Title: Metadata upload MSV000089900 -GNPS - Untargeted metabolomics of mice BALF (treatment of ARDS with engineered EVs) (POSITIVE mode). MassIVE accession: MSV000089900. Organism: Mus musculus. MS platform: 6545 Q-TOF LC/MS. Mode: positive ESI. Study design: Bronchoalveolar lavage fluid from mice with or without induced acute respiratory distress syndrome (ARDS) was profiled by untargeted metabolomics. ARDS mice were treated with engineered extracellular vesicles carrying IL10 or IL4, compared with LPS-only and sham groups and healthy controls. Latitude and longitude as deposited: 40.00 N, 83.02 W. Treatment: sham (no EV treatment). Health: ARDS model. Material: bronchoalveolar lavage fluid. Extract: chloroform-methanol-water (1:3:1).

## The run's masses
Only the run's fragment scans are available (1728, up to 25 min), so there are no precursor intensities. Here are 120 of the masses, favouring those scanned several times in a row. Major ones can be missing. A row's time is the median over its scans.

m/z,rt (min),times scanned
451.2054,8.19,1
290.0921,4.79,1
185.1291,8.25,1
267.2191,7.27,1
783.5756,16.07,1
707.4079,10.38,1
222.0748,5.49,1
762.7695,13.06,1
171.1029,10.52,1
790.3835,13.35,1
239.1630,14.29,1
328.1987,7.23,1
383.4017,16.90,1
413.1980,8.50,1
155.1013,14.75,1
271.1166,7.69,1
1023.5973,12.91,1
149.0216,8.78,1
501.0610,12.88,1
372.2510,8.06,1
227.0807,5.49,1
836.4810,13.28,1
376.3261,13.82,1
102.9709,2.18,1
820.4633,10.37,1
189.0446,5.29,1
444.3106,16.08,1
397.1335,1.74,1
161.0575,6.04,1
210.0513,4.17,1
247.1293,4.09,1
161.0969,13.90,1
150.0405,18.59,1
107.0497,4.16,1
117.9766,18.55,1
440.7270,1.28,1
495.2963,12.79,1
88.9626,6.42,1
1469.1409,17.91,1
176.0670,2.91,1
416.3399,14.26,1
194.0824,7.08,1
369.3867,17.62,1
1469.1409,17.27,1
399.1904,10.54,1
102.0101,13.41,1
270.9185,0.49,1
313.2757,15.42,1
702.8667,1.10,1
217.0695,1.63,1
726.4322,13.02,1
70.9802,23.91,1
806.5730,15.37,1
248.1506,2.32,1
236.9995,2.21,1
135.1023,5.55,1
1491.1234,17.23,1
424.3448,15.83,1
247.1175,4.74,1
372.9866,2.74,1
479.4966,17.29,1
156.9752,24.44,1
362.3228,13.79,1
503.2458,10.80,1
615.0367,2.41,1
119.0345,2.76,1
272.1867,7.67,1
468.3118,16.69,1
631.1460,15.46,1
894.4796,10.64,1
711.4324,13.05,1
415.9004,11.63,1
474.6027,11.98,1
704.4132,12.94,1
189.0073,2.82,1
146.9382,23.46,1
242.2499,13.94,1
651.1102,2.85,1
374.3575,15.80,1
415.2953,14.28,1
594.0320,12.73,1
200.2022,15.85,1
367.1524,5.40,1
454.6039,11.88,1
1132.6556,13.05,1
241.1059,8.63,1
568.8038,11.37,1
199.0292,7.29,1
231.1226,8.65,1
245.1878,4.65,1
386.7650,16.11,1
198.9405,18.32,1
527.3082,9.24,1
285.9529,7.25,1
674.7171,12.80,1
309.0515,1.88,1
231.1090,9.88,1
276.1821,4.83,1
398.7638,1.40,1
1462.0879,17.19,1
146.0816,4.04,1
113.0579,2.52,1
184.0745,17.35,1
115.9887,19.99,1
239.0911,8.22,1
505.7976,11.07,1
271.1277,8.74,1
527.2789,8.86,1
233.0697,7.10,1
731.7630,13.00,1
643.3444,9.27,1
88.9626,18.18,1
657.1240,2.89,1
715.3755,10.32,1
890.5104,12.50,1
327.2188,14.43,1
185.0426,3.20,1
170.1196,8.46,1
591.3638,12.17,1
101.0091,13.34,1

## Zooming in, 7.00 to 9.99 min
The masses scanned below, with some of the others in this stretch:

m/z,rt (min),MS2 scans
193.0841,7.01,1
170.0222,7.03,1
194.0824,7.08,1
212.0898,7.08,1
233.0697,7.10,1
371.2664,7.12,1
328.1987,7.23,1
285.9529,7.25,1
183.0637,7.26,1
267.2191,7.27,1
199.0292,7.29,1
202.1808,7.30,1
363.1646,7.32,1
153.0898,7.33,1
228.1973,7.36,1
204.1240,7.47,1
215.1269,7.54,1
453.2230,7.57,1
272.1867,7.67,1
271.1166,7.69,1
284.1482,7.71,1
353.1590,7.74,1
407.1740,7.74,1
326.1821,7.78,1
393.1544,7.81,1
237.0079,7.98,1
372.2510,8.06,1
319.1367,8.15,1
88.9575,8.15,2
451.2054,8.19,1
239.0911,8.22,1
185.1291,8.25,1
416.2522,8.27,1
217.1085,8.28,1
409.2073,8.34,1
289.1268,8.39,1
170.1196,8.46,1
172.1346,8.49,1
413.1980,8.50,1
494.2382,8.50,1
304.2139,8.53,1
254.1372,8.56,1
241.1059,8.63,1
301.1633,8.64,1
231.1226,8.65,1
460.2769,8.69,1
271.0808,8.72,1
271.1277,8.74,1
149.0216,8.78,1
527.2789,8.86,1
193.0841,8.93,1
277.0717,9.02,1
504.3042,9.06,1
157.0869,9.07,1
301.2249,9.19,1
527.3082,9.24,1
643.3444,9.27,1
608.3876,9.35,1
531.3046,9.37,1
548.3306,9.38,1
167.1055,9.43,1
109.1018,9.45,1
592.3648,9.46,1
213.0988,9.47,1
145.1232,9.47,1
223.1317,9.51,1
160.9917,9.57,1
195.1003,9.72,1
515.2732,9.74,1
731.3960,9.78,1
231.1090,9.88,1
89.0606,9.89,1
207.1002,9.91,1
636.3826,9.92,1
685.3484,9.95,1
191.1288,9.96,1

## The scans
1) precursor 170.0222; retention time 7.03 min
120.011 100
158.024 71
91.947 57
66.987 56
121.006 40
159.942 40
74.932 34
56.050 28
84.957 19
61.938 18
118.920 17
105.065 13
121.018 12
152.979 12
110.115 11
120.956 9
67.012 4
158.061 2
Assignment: No confident formula. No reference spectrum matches.

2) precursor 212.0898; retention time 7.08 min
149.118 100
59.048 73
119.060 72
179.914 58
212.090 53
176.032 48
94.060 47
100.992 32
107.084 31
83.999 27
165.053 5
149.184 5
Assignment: No confident formula. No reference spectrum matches.

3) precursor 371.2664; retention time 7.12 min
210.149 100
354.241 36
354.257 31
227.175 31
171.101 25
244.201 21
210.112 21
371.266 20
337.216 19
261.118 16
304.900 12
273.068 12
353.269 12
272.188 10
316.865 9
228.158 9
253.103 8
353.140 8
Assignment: Ion formula probably C18H35N4O4+. This scan alone may not settle the call.
Peaks:
- 371.266 precursor
- 354.241 C18H32N3O4+ (NH3 lost)
- 272.188 C17H24N2O+•
- 227.175 C12H23N2O2+
- 210.149 C12H20NO2+
- 210.112 C9H14N4O2+•
- 171.101 C9H15O3+

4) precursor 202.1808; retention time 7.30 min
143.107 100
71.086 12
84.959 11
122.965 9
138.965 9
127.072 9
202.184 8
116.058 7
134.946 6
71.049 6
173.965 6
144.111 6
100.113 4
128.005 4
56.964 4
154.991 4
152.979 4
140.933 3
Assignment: Ion formula probably C11H24NO2+.
Peaks:
- 143.107 C8H15O2+ (C3H9N lost)
- 100.113 C6H14N+
- 71.086 C5H11+
- 71.049 C4H7O+

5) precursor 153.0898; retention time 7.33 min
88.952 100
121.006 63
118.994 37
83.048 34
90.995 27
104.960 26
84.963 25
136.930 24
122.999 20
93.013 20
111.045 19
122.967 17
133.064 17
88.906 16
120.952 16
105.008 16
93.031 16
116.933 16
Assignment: No confident formula. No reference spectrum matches.

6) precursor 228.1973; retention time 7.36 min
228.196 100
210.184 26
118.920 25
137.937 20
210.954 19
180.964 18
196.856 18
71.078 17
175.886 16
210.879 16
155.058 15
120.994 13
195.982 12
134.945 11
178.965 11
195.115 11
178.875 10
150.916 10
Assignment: Ion formula probably C13H26NO2+. Some main peaks are unassigned, so the spectrum may be mixed.

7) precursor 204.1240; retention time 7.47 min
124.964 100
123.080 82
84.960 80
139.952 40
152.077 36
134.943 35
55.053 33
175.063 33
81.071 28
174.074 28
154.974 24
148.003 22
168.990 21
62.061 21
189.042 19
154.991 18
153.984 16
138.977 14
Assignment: Ion formula probably C9H18NO4+. Some main peaks are unassigned, so the spectrum may be mixed.

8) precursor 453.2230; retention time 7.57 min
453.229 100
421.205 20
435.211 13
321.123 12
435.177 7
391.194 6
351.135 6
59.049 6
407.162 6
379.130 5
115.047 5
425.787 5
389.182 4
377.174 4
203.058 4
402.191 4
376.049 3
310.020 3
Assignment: Precursor loses H2O to 435.211. No confident formula. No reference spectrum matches.

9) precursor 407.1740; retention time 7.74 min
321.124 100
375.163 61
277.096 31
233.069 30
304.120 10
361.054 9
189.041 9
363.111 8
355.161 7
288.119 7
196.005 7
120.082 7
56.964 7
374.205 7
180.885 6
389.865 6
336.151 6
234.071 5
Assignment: Ion formula probably C22H23N4O4+.
Peaks:
- 363.111 C19H15N4O4+ (C3H8 lost)
- 321.124 C19H17N2O3+ (C3H6N2O lost)
- 233.069 C12H11NO4+•
- 189.041 C8H5N4O2+
- 120.082 C8H10N+

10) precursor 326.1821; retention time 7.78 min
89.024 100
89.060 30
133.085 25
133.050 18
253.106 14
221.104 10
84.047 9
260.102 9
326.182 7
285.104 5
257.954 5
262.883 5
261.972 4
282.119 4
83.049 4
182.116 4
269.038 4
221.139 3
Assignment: Ranked ion formulas (unconfirmed): C13H28NO8+, score 0.21. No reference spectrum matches.

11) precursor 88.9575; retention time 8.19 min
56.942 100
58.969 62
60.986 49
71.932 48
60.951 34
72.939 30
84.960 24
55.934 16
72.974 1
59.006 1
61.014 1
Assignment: Reads as inorganic or metal-containing ion.

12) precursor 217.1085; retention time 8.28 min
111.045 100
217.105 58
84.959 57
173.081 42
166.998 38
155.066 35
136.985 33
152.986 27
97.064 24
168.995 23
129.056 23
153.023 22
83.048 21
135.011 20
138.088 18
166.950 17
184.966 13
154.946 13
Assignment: No confident formula. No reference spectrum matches.

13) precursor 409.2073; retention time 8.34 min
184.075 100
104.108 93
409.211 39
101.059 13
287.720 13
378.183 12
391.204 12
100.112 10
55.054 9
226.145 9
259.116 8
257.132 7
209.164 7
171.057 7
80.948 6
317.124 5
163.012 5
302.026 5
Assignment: No confident formula. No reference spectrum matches.

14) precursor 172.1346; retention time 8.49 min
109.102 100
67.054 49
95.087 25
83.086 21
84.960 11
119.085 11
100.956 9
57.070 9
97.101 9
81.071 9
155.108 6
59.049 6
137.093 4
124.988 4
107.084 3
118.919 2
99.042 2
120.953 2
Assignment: Composition C9H18NO2+; not identified further.
Peaks:
- 109.102 C8H13+ (CH5NO2 lost)
- 97.101 C7H13+ (C2H5NO2 lost)
- 83.086 C6H11+ (C3H7NO2 lost)
- 81.071 C6H9+ (C3H9NO2 lost)
- 67.054 C5H7+
- 59.049 C3H7O+
- 57.070 C4H9+

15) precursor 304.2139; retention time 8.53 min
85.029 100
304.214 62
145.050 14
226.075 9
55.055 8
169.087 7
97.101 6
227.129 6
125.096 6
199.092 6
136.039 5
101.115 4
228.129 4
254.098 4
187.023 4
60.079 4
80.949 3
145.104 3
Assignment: Fragments are those of a acylcarnitine. Mass fits CAR 8:0;O, C15H29NO5, as [M+H]+.
Peaks:
- 304.214 precursor
- 227.129 C12H19O4+
- 145.050 C6H9O4+
- 136.039 C7H6NO2+
- 125.096 C8H13O+
- 97.101 C7H13+
- 85.029 C4H5O2+
- 55.055 C4H7+

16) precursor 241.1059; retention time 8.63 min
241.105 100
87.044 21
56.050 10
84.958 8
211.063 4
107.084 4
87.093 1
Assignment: No confident formula. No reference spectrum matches.

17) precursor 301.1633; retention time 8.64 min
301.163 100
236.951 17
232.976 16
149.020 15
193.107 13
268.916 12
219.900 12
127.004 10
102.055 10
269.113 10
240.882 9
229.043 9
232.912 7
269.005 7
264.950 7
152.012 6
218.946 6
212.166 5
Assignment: No confident formula. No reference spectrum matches.

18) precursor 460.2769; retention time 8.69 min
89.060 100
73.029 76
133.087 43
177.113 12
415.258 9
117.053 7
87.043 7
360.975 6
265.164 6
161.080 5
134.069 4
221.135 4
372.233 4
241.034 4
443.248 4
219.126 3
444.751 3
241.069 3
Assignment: Ion C19H42NO11+, likely [M+NH4]+ of C19H38O11; structure open. Class: Carboxylic acids and derivatives.
Candidates for C19H38O11 [M+NH4]+, with the chance of each:
- O=COCCOCCOCCOCCOCCOCCOCCOCCOCCO (in silico), p=21%
- none of these, p=79%
Peaks:
- 265.164 C12H25O6+
- 177.113 C8H17O4+
- 161.080 C7H13O4+
- 133.087 C6H13O3+
- 89.060 C4H9O2+
- 73.029 C3H5O2+

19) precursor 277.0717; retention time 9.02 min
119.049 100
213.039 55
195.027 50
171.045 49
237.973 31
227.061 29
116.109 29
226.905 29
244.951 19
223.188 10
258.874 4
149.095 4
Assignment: Ion formula probably C12H14NaO6+. Another ion of the same compound would help confirm this.
Peaks:
- 213.039 C9H9O6+ (C3H5Na lost)
- 195.027 C7H8NaO5+ (C5H6O lost)
- 171.045 C11H7O2+
- 119.049 C8H7O+

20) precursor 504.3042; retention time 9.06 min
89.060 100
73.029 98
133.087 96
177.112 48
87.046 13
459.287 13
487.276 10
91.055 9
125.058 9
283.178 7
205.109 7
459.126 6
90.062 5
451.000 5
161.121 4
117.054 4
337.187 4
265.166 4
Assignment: Ion C21H46NO12+, likely [M+NH4]+ of C21H42O12; structure open. Class: Carboxylic acids and derivatives.
Peaks:
- 487.276 C21H43O12+ (NH3 lost)
- 133.087 C6H13O3+
- 91.055 C7H7+
- 89.060 C4H9O2+
- 73.029 C3H5O2+

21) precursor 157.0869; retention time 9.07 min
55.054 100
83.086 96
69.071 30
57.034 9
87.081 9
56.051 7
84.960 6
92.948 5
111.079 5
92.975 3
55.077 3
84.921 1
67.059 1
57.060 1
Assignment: Composition C8H13O3+; not identified further.
Peaks:
- 87.081 C5H11O+ (C3H2O2 lost)
- 83.086 C6H11+ (C2H2O3 lost)
- 69.071 C5H9+ (C3H4O3 lost)
- 57.034 C3H5O+
- 55.054 C4H7+

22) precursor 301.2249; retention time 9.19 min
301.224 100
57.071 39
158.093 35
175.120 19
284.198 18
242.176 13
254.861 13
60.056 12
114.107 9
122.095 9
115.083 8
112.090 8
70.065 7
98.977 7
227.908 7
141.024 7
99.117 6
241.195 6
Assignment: Ion C14H29N4O3+, likely [M+H]+ of C14H28N4O3; structure open.
Candidates for C14H28N4O3 [M+H]+, with the chance of each:
- 5-(diaminomethylideneamino)-2-(octanoylamino)pentanoic acid, CCCCCCCC(=O)NC(CCCNC(=N)N)C(=O)O (in silico), p=12%
- none of these, p=88%
Peaks:
- 301.224 precursor
- 284.198 C14H26N3O3+ (NH3 lost)
- 242.176 C13H24NO3+ (CH5N3 lost)
- 175.120 C6H15N4O2+
- 158.093 C6H12N3O2+
- 99.117 C7H15+
- 70.065 C4H8N+
- 57.071 C4H9+

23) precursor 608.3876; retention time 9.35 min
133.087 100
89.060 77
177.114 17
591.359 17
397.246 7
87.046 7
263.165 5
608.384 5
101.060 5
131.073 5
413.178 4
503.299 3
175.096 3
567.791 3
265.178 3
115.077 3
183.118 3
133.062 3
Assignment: HO-PEG13-OH, OCCOCCOCCOCCOCCOCCOCCOCCOCCOCCOCCOCCOCCO; C26H54O14, [M+NH4]+. No standard was run.
Candidates for C26H54O14 [M+NH4]+, with the chance of each:
- HO-PEG13-OH, OCCOCCOCCOCCOCCOCCOCCOCCOCCOCCOCCOCCOCCO, p=92%
- none of these, p=8%
Peaks:
- 608.384 precursor
- 591.359 C26H55O14+ (NH3 lost)
- 263.165 C16H23O3+
- 133.087 C6H13O3+ from *CCOCCOCCO
- 101.060 C5H9O2+
- 89.060 C4H9O2+ from *CCOCCO

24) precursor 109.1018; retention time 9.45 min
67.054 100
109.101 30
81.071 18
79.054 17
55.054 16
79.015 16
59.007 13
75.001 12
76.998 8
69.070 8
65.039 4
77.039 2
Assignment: Composition C8H13+; not identified further.
Peaks:
- 109.101 precursor
- 81.071 C6H9+ (C2H4 lost)
- 79.054 C6H7+ (C2H6 lost)
- 69.070 C5H9+ (C3H4 lost)
- 67.054 C5H7+ (C3H6 lost)
- 55.054 C4H7+ (C4H6 lost)

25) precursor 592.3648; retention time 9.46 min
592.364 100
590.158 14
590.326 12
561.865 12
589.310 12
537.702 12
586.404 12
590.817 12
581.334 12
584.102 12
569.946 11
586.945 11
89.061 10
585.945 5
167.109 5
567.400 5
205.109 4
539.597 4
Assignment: Ion formula probably C26H55O14+. What was isolated is the M+1 isotope of that ion.

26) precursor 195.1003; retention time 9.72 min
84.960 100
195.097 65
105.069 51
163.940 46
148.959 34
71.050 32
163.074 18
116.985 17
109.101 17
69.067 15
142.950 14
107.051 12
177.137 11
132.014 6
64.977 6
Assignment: Precursor loses CH4O to 163.074. No confident formula. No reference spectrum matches.

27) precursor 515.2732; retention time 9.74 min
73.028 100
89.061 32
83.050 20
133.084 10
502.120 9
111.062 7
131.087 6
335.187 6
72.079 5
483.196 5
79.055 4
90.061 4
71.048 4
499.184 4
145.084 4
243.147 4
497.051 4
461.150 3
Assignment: Ion C22H43O13+, likely [M+H]+ of C22H42O13; structure open. Class: Carboxylic acids and derivatives.
Candidates for C22H42O13 [M+H]+, with the chance of each:
- O=C(O)CCOCCOCCOCCOCCOCCOCCOCCOCCOCCC(=O)O, p=43%
- COC(=O)COCCOCCOCCOCCOCCOCCOCCOCCOCC(=O)OC, p=10%
- COC(=O)COCCOCCOCCOCCOCCOCCOCCOCCOCCC(=O)O, p=7%
- none of these, p=40%
Peaks:
- 335.187 C19H27O5+
- 89.061 C4H9O2+
- 83.050 C5H7O+
- 79.055 C6H7+
- 73.028 C3H5O2+

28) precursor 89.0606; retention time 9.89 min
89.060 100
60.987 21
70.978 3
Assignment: Ion formula probably C4H9O2+. This scan alone may not settle the call.

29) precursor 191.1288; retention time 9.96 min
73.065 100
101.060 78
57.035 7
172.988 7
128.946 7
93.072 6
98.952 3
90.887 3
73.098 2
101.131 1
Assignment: Ion C9H19O4+, likely [M+H]+ of C9H18O4; structure open.
Candidates for C9H18O4 [M+H]+, with the chance of each:
- 1-(1-methoxypropan-2-yloxy)propan-2-yl acetate, COCC(C)OCC(C)OC(C)=O, p=43%
- 2-(1-methoxypropan-2-yloxy)propyl acetate, COCC(C)OC(C)COC(C)=O, p=6%
- 2-(2-methoxypropoxy)propyl acetate, COC(C)COC(C)COC(C)=O, p=4%
- none of these, p=47%
Peaks:
- 101.060 C5H9O2+ (C4H10O2 lost)
- 73.065 C4H9O+

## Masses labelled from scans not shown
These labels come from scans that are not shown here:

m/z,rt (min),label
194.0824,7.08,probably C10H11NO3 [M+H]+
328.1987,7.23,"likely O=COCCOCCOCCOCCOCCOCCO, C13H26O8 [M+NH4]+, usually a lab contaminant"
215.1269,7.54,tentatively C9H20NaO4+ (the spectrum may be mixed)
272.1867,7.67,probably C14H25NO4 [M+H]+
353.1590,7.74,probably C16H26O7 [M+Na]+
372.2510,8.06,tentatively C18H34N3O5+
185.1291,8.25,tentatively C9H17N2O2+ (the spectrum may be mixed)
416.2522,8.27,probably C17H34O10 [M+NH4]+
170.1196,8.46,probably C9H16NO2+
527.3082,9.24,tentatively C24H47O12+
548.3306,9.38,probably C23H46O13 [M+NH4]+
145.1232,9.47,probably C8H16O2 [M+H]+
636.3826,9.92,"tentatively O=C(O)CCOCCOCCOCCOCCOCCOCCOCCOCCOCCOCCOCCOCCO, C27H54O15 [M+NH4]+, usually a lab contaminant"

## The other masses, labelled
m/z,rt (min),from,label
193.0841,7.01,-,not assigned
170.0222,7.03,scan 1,not assigned
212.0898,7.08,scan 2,not assigned
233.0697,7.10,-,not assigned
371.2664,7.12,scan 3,tentatively C18H35N4O4+
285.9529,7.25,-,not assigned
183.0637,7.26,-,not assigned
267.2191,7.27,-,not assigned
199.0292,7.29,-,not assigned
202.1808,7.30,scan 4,tentatively C11H24NO2+
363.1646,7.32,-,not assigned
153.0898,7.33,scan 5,not assigned
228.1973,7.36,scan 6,tentatively C13H26NO2+ (the spectrum may be mixed)
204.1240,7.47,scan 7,tentatively C9H18NO4+ (the spectrum may be mixed)
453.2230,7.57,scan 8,not assigned
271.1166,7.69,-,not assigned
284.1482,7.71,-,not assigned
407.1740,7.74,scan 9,tentatively C22H23N4O4+
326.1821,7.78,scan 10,not assigned
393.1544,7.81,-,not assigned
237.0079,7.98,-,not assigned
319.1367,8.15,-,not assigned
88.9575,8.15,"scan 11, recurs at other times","probably an inorganic or metal-containing ion (perhaps background, or a peak's tail)"
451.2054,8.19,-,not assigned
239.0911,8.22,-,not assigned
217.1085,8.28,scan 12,not assigned
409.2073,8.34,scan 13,not assigned
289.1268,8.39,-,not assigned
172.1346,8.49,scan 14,C9H18NO2+
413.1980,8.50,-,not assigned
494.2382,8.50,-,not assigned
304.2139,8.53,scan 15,"CAR 8:0;O, C15H29NO5 [M+H]+"
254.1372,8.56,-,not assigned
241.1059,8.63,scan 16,not assigned
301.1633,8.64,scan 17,not assigned
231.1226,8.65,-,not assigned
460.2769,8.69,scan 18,probably C19H38O11 [M+NH4]+
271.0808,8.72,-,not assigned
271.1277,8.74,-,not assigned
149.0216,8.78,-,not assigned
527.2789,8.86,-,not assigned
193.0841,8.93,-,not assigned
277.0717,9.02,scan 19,tentatively C12H14NaO6+
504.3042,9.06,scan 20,probably C21H42O12 [M+NH4]+
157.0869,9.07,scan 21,C8H13O3+
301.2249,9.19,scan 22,probably C14H28N4O3 [M+H]+
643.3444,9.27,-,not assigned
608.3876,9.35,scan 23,"HO-PEG13-OH, C26H54O14 [M+NH4]+, usually a lab contaminant"
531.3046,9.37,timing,probably [M+H]+ of the molecule that gives 548.3306 (C23H46O13)
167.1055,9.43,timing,probably [M+Na]+ of the molecule that gives 145.1232 (C8H16O2)
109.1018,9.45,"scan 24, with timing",probably [M+H-2H2O]+ of the molecule that gives 145.1232 (C8H16O2)
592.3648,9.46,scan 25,perhaps an isotope peak of C26H55O14+
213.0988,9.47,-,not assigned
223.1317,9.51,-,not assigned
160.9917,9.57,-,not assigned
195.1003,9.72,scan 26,not assigned
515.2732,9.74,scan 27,probably C22H42O13 [M+H]+
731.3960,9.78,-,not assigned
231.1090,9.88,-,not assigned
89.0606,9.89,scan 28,tentatively C4H9O2+
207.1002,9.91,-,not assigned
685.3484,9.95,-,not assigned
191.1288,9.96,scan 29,probably C9H18O4 [M+H]+

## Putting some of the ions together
- At 9.38 min, 2 masses probably come from one molecule, C23H46O13: 548.3306 [M+NH4]+ and 531.3046 [M+H]+.
- At 9.47 min, 3 masses probably come from one molecule, C8H16O2: 145.1232 [M+H]+, 167.1055 [M+Na]+ and 109.1018 [M+H-2H2O]+.